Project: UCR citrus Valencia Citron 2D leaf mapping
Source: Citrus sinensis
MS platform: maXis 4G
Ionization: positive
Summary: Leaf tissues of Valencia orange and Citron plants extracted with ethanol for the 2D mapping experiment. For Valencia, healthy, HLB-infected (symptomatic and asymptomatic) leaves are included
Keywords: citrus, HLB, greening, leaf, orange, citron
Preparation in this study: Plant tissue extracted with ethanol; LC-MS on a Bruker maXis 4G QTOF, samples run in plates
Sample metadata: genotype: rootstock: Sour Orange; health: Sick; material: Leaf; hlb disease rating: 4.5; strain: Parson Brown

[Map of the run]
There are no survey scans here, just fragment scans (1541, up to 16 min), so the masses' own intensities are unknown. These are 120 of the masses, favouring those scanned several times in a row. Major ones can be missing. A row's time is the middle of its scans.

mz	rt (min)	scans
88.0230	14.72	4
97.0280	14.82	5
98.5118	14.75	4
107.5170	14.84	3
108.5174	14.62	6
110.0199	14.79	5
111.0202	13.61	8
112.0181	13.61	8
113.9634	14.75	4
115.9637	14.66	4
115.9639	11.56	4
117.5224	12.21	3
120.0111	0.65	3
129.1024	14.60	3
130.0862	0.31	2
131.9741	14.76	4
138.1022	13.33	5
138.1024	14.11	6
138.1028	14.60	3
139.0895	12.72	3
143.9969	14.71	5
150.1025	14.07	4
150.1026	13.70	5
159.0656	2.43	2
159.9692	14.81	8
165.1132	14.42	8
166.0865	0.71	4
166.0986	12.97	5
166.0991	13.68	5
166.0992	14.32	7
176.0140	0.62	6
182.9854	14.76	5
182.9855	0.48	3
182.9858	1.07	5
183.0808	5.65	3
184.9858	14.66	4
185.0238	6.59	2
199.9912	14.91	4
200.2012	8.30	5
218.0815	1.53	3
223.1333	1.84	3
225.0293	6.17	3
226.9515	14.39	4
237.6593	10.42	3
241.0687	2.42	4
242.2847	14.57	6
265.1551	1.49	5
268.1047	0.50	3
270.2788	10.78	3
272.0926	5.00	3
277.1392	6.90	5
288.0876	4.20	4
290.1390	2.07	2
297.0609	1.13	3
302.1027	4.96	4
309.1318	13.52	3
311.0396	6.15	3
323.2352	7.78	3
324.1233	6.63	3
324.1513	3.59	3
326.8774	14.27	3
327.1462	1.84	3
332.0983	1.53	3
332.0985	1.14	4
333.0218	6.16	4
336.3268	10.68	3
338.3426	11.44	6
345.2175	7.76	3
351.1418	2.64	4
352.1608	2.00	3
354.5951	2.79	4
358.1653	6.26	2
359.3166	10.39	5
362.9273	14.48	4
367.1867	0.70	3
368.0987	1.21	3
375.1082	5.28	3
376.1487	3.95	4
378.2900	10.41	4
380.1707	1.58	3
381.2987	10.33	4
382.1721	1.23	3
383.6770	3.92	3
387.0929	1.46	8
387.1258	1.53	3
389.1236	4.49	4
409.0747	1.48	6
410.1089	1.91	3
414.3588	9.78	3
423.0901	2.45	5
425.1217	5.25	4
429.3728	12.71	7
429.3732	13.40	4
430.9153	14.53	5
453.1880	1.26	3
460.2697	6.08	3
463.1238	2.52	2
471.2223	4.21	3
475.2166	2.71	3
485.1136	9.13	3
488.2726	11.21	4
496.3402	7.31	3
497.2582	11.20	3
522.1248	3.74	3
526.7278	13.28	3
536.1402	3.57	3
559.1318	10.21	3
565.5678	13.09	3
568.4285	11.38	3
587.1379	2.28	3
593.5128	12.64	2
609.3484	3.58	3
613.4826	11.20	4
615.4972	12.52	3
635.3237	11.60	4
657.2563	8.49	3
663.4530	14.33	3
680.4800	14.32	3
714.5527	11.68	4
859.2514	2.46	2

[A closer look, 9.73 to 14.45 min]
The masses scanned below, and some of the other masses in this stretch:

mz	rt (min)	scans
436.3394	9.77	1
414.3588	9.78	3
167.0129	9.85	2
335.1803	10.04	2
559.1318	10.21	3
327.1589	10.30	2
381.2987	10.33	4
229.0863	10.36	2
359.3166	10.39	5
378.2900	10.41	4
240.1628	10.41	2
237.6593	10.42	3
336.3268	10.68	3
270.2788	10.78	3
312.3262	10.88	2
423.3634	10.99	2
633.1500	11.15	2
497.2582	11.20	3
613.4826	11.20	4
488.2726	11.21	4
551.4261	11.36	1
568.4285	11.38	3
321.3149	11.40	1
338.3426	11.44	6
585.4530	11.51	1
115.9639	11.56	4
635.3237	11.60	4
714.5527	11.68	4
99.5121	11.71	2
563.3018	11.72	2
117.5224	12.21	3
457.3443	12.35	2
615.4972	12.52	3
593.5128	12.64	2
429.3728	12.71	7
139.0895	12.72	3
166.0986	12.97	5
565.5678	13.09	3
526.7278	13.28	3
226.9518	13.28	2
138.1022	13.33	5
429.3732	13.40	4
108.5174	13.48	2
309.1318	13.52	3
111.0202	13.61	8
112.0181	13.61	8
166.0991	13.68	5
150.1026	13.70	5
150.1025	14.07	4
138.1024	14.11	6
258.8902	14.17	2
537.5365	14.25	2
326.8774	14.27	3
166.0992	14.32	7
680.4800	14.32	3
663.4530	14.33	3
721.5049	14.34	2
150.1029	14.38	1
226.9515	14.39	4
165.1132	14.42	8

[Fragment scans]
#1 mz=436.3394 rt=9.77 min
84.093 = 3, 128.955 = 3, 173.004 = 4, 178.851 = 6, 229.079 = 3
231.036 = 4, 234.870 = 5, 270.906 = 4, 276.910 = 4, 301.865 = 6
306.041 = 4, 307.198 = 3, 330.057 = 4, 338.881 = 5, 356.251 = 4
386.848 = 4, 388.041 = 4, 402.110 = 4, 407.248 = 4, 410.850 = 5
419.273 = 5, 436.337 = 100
Ion formula probably C24H47NNaO4+. This ion alone may not settle the call.

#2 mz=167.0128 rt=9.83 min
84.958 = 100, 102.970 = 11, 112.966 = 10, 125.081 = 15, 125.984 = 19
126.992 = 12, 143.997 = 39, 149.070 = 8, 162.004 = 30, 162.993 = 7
Reads as inorganic or metal-containing ion.

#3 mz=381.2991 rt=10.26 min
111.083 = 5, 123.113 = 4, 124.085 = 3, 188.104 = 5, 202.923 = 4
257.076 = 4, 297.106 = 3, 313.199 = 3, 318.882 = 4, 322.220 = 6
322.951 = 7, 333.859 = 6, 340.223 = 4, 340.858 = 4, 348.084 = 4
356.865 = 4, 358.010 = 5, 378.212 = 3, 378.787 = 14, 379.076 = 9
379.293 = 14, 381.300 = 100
Ion formula probably C23H41O4+. A better scan would help confirm this.

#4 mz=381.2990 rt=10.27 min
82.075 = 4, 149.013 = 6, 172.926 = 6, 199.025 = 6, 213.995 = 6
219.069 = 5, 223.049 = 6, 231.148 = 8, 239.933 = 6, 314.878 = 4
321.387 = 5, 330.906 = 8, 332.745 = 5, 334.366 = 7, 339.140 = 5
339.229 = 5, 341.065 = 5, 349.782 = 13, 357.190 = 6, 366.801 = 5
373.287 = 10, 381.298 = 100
Ion formula probably C23H41O4+. A better scan would help confirm this.

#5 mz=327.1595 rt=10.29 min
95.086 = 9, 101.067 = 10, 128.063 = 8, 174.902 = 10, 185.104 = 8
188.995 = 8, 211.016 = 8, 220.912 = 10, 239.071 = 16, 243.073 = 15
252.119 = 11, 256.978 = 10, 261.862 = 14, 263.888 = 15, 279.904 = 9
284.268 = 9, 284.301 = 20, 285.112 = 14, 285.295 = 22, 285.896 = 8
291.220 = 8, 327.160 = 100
Ion formula probably C20H23O4+. A better scan would help confirm this.

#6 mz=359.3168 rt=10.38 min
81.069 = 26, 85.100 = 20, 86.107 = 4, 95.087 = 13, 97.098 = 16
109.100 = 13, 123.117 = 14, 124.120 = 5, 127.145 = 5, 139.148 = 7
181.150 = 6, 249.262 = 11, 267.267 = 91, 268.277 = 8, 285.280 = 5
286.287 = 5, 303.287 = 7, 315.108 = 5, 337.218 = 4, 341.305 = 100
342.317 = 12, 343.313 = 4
The ion is C21H43O4+. A better scan would help confirm this.
Peaks:
- 341.305 = C21H41O3+ (H2O lost)
- 303.287 = C18H39O3+ (C3H4O lost)
- 285.280 = C18H37O2+ (C3H6O2 lost)
- 267.267 = C18H35O+ (C3H8O3 lost)
- 139.148 = C10H19+
- 123.117 = C9H15+
- 109.100 = C8H13+
- 85.100 = C6H13+
- 81.069 = C6H9+

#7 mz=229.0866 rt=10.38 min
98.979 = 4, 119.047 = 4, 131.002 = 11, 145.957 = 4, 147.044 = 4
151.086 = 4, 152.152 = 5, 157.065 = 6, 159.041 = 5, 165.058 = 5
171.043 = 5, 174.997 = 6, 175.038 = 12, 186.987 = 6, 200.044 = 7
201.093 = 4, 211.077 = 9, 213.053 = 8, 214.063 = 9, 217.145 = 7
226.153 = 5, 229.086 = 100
The ion is C14H13O3+.

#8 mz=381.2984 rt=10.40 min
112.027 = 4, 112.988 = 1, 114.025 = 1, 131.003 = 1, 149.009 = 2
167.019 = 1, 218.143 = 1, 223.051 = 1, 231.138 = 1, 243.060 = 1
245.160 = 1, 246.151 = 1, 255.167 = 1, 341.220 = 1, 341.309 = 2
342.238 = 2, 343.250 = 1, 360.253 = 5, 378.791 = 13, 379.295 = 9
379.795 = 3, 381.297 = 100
Ion formula probably C21H42NaO4+. This ion alone may not settle the call.

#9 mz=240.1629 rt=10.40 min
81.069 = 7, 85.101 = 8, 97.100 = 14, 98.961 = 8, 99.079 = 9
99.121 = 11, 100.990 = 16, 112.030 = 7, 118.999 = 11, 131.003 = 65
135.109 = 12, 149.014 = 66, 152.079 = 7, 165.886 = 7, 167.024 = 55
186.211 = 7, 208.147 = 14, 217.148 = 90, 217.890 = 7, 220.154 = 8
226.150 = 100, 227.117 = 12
No confident formula. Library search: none.

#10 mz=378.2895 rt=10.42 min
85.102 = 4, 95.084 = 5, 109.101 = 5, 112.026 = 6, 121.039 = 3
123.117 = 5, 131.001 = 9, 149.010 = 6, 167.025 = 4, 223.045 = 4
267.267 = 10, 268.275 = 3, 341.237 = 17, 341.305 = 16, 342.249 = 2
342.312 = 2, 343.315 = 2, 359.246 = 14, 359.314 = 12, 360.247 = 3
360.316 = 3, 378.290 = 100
Losses from the precursor: HCl to 342.312. Small ions: 123.117 C9H15+, 109.101 C8H13+, 85.102 C6H13+. No confident formula. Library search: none.

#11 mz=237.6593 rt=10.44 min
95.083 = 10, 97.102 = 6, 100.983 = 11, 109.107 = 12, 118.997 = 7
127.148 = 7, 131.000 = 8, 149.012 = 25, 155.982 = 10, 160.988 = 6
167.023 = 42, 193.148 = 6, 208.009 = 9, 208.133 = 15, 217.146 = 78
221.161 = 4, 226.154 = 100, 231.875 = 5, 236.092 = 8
No confident formula. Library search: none.

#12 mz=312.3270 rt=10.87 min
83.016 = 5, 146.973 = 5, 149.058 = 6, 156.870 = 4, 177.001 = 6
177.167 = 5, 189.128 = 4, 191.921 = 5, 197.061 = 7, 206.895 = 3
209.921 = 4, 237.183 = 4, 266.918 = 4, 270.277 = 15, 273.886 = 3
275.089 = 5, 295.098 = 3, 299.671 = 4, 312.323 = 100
Ion formula probably C20H42NO+. A better scan would help confirm this.

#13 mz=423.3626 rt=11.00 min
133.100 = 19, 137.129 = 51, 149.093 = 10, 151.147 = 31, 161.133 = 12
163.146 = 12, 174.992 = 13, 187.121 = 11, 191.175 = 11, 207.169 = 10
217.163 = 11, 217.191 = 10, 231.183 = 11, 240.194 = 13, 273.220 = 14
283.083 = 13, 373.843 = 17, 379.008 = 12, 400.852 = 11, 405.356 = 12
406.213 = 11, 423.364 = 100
Ion formula probably C30H47O+.

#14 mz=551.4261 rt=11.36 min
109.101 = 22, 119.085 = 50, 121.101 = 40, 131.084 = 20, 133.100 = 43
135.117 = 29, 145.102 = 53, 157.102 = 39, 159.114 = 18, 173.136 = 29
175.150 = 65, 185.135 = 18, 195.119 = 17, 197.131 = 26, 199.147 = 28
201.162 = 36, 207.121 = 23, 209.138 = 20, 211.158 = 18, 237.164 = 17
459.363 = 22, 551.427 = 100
Ion C40H55O+, likely [M+H]+ of C40H54O; structure open. Class: Prenol lipids.
Peaks:
- 551.427 = C40H55O+ (precursor)
- 459.363 = C33H47O+ (C7H8 lost)
- 237.164 = C18H21+
- 201.162 = C15H21+
- 199.147 = C15H19+
- 197.131 = C15H17+
- 157.102 = C12H13+
- 145.102 = C11H13+
- 135.117 = C10H15+
- 133.100 = C10H13+
- 131.084 = C10H11+
- 121.101 = C9H13+
- 119.085 = C9H11+
- 109.101 = C8H13+

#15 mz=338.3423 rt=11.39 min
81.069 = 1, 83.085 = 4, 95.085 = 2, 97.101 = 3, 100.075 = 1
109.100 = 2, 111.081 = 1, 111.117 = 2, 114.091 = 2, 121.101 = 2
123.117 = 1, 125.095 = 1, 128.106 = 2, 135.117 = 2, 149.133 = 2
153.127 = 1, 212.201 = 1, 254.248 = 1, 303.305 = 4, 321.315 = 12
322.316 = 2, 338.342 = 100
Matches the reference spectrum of FA 22:1 amide: C22H43NO, ion [M+H]+. The chain is known only by its carbons and double bonds. Belongs to fatty acid amide.
Peaks:
- 338.342 = C22H44NO+ (precursor)
- 321.315 = C22H41O+ (NH3 lost)
- 303.305 = C22H39+ (H2O + NH3 lost)
- 254.248 = C16H32NO+ (C6H12 lost)
- 212.201 = C13H26NO+ (C9H18 lost)
- 153.127 = C10H17O+ (C12H27N lost)
- 149.133 = C11H17+
- 135.117 = C10H15+
- 128.106 = C7H14NO+
- 125.095 = C8H13O+
- 123.117 = C9H15+
- 121.101 = C9H13+
- 114.091 = C6H12NO+
- 111.117 = C8H15+
- 111.081 = C7H11O+
- 109.100 = C8H13+
- 100.075 = C5H10NO+
- 97.101 = C7H13+
- 95.085 = C7H11+
- 83.085 = C6H11+
- 81.069 = C6H9+

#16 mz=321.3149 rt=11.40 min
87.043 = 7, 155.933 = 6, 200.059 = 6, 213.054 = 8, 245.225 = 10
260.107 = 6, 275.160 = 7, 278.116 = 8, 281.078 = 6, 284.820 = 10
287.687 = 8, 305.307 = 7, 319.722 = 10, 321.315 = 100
Elutes with scan 15, and the two masses fit one molecule, C22H43NO, as [M+H]+ there and [M+H-NH3]+ here. That would make the ion C22H41O+.

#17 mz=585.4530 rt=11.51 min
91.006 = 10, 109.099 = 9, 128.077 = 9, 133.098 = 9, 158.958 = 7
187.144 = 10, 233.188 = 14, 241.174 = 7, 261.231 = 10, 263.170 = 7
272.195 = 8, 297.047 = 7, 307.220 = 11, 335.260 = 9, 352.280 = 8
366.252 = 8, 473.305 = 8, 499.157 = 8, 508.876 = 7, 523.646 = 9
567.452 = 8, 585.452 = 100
The ion is C37H61O5+. A better scan would help confirm this.

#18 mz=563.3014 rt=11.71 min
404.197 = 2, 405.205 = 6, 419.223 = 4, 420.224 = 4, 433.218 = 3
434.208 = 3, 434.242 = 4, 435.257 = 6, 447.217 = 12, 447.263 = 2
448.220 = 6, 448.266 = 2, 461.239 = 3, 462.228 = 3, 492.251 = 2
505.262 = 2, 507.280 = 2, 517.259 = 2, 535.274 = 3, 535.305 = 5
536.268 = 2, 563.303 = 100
Losses from the precursor: CO to 535.305, C2H6O to 517.259. No confident formula. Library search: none.

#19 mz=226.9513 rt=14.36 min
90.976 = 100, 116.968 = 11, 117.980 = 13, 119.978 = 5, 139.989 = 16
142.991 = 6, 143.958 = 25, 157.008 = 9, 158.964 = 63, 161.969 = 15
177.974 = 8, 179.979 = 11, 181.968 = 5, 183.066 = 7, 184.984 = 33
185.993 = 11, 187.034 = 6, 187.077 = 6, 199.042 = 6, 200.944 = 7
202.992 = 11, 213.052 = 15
Reads as salt cluster ion. A better scan would help confirm this.

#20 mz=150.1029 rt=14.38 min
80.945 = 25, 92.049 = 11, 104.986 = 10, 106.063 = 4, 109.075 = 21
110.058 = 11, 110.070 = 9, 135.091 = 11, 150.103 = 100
Ion formula probably C8H12N3+. A better scan would help confirm this.

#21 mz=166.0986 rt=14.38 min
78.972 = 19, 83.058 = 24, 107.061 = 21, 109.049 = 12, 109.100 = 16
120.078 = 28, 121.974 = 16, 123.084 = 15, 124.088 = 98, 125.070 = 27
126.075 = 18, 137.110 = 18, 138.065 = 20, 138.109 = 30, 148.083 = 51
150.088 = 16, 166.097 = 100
Ion formula probably C8H12N3O+. A better scan would help confirm this.

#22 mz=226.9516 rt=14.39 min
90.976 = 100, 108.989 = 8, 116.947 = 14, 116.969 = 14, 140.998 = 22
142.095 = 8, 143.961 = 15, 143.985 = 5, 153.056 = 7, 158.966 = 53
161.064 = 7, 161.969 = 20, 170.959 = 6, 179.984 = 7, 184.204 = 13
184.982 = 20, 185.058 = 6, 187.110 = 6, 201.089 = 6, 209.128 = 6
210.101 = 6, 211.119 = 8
Reads as salt cluster ion. A better scan would help confirm this.

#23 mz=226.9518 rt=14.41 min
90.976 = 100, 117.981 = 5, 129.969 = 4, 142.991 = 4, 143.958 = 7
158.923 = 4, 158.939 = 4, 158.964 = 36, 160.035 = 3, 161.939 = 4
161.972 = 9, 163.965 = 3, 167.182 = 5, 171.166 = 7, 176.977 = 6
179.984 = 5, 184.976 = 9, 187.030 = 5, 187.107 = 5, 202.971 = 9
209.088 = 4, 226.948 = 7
Reads as salt cluster ion.

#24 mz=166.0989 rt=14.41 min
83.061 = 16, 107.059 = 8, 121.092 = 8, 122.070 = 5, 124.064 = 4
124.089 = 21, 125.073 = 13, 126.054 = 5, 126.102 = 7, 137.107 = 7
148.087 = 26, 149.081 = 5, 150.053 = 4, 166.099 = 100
Losses from the precursor: C2H2O to 124.089. Candidate ion formulas, none certain: C8H12N3O+, score 0.54. Top candidate: [M+H]+ of C8H11N3O. Under C8H12N3O+: assigned ions: 148.087 C8H10N3+, 122.070 C6H8N3+, 107.059 C6H7N2+, 83.061 C4H7N2+. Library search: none.

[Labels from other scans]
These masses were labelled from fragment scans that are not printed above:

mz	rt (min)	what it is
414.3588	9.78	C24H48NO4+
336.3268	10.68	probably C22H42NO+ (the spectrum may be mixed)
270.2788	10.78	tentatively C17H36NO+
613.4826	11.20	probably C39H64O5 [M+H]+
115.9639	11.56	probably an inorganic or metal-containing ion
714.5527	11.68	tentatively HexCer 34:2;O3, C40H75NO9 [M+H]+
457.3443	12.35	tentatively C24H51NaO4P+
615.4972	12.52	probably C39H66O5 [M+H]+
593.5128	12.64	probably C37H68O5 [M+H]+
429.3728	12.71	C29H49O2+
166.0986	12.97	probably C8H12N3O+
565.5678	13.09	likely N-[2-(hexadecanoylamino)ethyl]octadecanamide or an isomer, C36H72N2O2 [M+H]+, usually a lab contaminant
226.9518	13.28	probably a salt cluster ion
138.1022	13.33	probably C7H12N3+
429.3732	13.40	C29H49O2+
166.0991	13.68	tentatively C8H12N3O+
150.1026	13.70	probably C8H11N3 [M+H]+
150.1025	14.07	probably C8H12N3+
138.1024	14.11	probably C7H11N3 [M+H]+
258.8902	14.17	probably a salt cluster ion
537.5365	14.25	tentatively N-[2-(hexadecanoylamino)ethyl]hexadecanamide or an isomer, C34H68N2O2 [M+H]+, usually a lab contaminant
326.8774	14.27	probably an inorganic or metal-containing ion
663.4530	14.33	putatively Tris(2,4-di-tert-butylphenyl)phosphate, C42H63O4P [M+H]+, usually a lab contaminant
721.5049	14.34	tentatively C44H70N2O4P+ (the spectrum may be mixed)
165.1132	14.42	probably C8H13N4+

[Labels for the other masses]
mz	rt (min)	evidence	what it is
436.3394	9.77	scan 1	tentatively C24H47NNaO4+
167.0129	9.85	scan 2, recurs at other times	probably an inorganic or metal-containing ion (perhaps background, or a peak's tail)
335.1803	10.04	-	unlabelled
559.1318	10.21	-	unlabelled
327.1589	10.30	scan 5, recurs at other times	tentatively C20H23O4+ (perhaps background, or a peak's tail)
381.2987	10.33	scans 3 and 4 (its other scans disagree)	tentatively C23H41O4+
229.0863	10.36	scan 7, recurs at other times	probably C14H13O3+ (perhaps background, or a peak's tail)
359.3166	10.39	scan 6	probably C21H43O4+
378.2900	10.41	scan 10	unlabelled
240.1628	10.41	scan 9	unlabelled
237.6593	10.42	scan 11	unlabelled
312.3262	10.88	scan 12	tentatively C20H42NO+
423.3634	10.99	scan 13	tentatively C30H47O+
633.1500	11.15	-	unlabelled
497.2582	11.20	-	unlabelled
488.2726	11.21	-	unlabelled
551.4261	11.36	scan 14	probably C40H54O [M+H]+
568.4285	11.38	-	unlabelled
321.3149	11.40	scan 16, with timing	probably [M+H-NH3]+ of the molecule that gives 338.3426 (putatively FA 22:1 amide), usually a lab contaminant
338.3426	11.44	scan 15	putatively FA 22:1 amide, C22H43NO [M+H]+, usually a lab contaminant
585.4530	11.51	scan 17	probably C37H61O5+
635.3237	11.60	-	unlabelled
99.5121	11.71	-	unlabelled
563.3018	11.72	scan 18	unlabelled
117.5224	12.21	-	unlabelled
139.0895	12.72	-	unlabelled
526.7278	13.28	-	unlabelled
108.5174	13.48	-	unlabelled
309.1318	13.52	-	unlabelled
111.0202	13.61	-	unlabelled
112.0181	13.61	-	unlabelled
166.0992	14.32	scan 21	tentatively C8H12N3O+
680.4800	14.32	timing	probably [M+NH4]+ of the molecule that gives 663.4530 (putatively Tris(2,4-di-tert-butylphenyl)phosphate), usually a lab contaminant
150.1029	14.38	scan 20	tentatively C8H12N3+
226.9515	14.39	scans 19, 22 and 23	probably a salt cluster ion

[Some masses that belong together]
- At 11.44 min, 2 masses probably come from one molecule, putatively FA 22:1 amide (C22H43NO), usually a lab contaminant: 338.3426 [M+H]+ and 321.3149 [M+H-NH3]+.
- At 14.33 min, 2 masses probably come from one molecule, putatively Tris(2,4-di-tert-butylphenyl)phosphate (C42H63O4P), usually a lab contaminant: 663.4530 [M+H]+ and 680.4800 [M+NH4]+.